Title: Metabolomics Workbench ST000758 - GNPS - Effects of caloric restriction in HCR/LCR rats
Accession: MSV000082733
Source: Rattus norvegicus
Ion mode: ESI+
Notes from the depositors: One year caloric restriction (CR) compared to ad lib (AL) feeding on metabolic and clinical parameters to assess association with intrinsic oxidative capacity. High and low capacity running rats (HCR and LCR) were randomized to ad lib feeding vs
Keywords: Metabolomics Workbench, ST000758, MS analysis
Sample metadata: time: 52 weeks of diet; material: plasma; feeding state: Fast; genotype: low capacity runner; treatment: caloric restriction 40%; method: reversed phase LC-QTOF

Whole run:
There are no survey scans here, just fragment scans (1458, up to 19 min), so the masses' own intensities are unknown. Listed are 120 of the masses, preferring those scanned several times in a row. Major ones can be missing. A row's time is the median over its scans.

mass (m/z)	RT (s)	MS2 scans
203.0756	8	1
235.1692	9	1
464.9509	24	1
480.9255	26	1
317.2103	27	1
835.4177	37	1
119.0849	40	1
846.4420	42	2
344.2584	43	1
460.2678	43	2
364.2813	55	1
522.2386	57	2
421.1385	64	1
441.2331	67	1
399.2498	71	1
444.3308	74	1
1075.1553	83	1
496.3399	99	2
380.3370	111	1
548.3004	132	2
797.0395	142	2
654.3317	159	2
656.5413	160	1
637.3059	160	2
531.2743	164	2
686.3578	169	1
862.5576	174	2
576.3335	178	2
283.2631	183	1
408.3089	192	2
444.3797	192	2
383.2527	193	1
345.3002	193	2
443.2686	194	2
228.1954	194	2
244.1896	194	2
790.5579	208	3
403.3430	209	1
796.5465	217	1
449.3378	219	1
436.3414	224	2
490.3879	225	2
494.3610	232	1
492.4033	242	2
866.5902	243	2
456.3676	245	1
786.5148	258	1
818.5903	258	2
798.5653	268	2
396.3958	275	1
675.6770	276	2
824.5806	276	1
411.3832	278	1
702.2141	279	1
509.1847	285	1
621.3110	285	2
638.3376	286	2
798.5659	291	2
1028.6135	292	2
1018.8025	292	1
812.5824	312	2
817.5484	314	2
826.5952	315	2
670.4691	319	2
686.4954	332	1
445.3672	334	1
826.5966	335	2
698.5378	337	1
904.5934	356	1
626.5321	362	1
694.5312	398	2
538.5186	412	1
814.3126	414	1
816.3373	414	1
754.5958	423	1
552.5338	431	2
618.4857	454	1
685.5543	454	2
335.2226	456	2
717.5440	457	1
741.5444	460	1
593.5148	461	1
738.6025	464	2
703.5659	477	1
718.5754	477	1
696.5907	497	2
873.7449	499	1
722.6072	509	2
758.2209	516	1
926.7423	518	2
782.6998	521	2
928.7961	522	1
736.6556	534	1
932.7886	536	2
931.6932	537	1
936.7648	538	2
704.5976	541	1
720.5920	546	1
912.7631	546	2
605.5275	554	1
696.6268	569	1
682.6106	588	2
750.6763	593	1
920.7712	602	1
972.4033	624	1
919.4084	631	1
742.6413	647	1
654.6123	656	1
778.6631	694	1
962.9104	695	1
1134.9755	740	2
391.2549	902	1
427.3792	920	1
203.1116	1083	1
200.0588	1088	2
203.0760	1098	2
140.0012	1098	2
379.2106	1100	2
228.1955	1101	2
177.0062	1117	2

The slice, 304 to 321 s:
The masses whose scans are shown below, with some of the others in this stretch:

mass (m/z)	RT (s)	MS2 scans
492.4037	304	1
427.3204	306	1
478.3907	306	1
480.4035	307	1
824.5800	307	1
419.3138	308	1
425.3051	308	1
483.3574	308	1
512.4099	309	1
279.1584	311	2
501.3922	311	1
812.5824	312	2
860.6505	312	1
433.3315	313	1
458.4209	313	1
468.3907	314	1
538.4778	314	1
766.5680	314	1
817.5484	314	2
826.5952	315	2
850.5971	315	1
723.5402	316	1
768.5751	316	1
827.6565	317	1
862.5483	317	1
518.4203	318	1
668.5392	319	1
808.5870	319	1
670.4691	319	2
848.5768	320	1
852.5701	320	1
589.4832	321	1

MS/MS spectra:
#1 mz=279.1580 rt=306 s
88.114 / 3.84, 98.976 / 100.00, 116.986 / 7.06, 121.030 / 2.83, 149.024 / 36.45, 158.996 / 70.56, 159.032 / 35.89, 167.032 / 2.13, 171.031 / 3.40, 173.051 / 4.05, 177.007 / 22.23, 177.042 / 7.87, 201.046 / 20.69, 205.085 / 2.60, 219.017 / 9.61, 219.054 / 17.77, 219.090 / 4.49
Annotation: Probably not a sample metabolite as such: calcium adduct ion, CaC10H27N2O4+.

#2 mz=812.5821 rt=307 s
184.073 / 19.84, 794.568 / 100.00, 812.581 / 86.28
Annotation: Ion C45H83NO9P+, likely [M+H]+ of C45H82NO9P; structure open. Class: Glycerophospholipids. This scan alone may not settle the call.
Assigned peaks: 812.581 = precursor; 794.568 = C45H81NO8P+ loss of H2O; 184.073 = C5H15NO4P+

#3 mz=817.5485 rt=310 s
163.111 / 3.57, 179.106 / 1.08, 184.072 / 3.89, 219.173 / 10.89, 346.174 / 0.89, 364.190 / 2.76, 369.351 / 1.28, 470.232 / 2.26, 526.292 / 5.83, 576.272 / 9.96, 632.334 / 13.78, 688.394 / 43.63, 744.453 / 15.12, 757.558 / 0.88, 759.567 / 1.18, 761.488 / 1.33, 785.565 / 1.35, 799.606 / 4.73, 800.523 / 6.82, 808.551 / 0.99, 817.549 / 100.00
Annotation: Tentative composition C48H73N4O7+. This scan alone may not settle the call.
Assigned peaks: 817.549 = precursor; 800.523 = C48H70N3O7+ loss of NH3; 688.394 = C40H54N3O7+ loss of C8H19N; 632.334 = C36H46N3O7+ loss of C12H27N; 576.272 = C32H38N3O7+; 526.292 = C29H40N3O6+; 470.232 = C30H32NO4+; 219.173 = C13H21N3+•; 163.111 = C11H15O+

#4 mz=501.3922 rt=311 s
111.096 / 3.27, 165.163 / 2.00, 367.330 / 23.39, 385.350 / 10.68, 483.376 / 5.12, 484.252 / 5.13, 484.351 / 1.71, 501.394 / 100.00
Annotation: Tentative composition C32H53O4+. This scan alone may not settle the call.

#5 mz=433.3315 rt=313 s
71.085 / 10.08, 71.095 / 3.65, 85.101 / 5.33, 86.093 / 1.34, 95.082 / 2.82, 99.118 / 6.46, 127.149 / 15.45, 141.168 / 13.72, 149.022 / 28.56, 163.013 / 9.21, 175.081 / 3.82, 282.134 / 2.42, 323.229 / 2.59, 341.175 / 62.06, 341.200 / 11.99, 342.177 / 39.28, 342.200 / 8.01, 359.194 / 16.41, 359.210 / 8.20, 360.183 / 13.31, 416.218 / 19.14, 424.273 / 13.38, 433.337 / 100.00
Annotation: By mass alone: 127.149 C9H19+, 99.118 C7H15+, 85.101 C6H13+, 71.085 C5H11+. No formula scored well. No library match.

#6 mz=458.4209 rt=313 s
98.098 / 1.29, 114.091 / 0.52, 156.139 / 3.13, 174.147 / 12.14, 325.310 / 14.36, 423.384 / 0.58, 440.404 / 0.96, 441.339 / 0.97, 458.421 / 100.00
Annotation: Ion C27H56NO4+, likely [M+H]+ of C27H55NO4; structure open.
Chance of each structure for C27H55NO4 [M+H]+: CCCCCCCCCCCCCCCCCC(=O)OC(C)CN(CC(C)O)CC(C)O (in silico) (10%); not listed (90%)
Assigned peaks: 458.421 = precursor; 423.384 = C27H51O3+ loss of H2O + NH3; 325.310 = C21H41O2+ loss of C6H15NO2; 156.139 = C9H18NO+

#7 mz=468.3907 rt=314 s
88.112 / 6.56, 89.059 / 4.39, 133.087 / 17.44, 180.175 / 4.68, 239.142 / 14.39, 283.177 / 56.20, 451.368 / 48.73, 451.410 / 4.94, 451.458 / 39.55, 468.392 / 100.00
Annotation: Tentative composition C24H54NO7+. This scan alone may not settle the call.

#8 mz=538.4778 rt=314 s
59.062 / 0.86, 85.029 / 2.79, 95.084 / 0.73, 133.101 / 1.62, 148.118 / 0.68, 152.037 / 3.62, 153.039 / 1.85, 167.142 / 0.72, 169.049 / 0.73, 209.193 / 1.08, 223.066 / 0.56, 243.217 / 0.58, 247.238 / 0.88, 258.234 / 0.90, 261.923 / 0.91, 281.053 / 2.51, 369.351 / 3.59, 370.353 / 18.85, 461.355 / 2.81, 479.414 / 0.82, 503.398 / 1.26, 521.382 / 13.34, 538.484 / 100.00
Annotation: By mass alone: 133.101 C10H13+, 85.029 C4H5O2+. No formula scored well. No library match.

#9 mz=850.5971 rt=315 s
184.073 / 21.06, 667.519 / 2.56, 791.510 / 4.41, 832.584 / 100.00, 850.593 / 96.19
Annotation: Likely the lipid PC 40:6;O (C48H84NO9P, [M+H]+).
Assigned peaks: 850.593 = precursor; 832.584 = C48H83NO8P+ loss of H2O; 184.073 = C5H15NO4P+

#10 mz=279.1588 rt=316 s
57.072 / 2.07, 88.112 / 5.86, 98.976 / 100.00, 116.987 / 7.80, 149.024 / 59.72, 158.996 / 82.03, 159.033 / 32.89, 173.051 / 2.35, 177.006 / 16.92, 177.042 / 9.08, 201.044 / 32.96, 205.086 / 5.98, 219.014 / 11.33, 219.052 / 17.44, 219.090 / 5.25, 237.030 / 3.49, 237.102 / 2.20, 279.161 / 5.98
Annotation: Probably not a sample metabolite as such: calcium adduct ion, CaC10H27N2O4+.

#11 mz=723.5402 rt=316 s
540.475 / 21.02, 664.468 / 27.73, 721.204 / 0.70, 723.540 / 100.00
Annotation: Tentatively the lipid SM 34:2;O2 (C39H77N2O6P, [M+Na]+).
Assigned peaks: 723.540 = precursor; 664.468 = C36H68NNaO6P+ loss of C3H9N; 540.475 = C34H63NNaO2+ loss of C5H14NO4P

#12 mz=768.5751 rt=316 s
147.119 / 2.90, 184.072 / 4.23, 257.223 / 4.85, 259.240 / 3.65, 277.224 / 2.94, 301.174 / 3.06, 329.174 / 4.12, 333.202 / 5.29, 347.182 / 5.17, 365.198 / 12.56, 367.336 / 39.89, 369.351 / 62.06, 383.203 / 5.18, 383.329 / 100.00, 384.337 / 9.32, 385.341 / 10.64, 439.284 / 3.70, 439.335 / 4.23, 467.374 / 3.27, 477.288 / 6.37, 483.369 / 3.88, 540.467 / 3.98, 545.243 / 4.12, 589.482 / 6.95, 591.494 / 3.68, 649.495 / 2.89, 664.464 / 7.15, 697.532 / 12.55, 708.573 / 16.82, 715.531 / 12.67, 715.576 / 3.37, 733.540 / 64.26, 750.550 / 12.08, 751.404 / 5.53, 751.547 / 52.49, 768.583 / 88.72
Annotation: Mass differences fit NH3 to 751.547, H2O + NH3 to 733.540. No formula scored well. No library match.

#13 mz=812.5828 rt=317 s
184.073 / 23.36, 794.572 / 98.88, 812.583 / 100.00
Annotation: Ion C45H83NO9P+, likely [M+H]+ of C45H82NO9P; structure open. Class: Glycerophospholipids. This scan alone may not settle the call.
Assigned peaks: 812.583 = precursor; 794.572 = C45H81NO8P+ loss of H2O; 184.073 = C5H15NO4P+

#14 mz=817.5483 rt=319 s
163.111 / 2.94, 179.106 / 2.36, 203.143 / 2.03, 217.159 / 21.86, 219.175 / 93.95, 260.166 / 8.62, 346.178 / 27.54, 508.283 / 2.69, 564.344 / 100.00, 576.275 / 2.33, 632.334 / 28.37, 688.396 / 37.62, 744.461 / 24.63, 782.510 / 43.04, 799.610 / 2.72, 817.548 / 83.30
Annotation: Ion C48H73N4O7+, likely [M+NH4]+ of C48H69N3O7; structure open.
Chance of each structure for C48H69N3O7 [M+NH4]+: CC(C)(C)c1cc(Cn2c(=O)n(Cc3cc(C(C)(C)C)c(O)c(C(C)(C)C)c3)c(=O)n(C(O)c3cc(C(C)(C)C)c(O)c(C(C)(C)C)c3)c2=O)cc(C(C)(C)C)c1O (in silico) (12%); CC(C)(C)c1cc(Cn2c(=O)n(Cc3cc(C(C)(C)C)c(O)c(C(C)(C)C)c3)c(=O)n(Cc3cc(C(C)(C)C)c(O)c(C(C)(C)CO)c3)c2=O)cc(C(C)(C)C)c1O (in silico) (4%); not listed (84%)
Assigned peaks: 817.548 = precursor; 782.510 = C48H68N3O6+ loss of H2O + NH3; 744.461 = C44H62N3O7+ loss of C4H11N; 688.396 = C40H54N3O7+ loss of C8H19N; 632.334 = C36H46N3O7+ loss of C12H27N; 564.344 = C33H46N3O5+; 346.178 = C18H24N3O4+; 260.166 = C16H22NO2+; 219.175 = C15H23O+; 217.159 = C15H21O+

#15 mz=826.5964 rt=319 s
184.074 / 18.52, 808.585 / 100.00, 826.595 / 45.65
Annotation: Ion C46H85NO9P+, likely [M+H]+ of C46H84NO9P; structure open.
Assigned peaks: 826.595 = precursor; 808.585 = C46H83NO8P+ loss of H2O; 184.074 = C5H15NO4P+

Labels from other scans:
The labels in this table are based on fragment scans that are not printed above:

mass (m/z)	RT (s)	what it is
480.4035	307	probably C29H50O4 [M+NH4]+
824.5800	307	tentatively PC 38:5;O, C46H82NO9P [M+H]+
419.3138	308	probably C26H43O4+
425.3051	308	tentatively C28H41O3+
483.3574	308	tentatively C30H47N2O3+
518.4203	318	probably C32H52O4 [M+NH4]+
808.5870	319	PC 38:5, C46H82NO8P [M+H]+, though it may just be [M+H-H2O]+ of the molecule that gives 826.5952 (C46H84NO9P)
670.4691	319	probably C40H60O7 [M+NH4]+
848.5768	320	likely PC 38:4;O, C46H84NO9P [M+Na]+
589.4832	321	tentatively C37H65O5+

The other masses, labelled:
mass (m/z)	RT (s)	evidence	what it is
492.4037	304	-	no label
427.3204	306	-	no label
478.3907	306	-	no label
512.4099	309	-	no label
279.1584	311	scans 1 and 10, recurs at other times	probably a calcium adduct ion (perhaps background, or a peak's tail)
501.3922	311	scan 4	tentatively C32H53O4+
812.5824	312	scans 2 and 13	probably C45H82NO9P [M+H]+
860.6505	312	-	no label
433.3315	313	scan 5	no label
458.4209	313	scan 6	probably C27H55NO4 [M+H]+
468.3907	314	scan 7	tentatively C24H54NO7+
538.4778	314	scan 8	no label
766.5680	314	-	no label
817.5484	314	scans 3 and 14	probably C48H69N3O7 [M+NH4]+
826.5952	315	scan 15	probably C46H84NO9P [M+H]+
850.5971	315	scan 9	likely PC 40:6;O, C48H84NO9P [M+H]+
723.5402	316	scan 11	tentatively SM 34:2;O2, C39H77N2O6P [M+Na]+
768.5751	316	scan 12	no label
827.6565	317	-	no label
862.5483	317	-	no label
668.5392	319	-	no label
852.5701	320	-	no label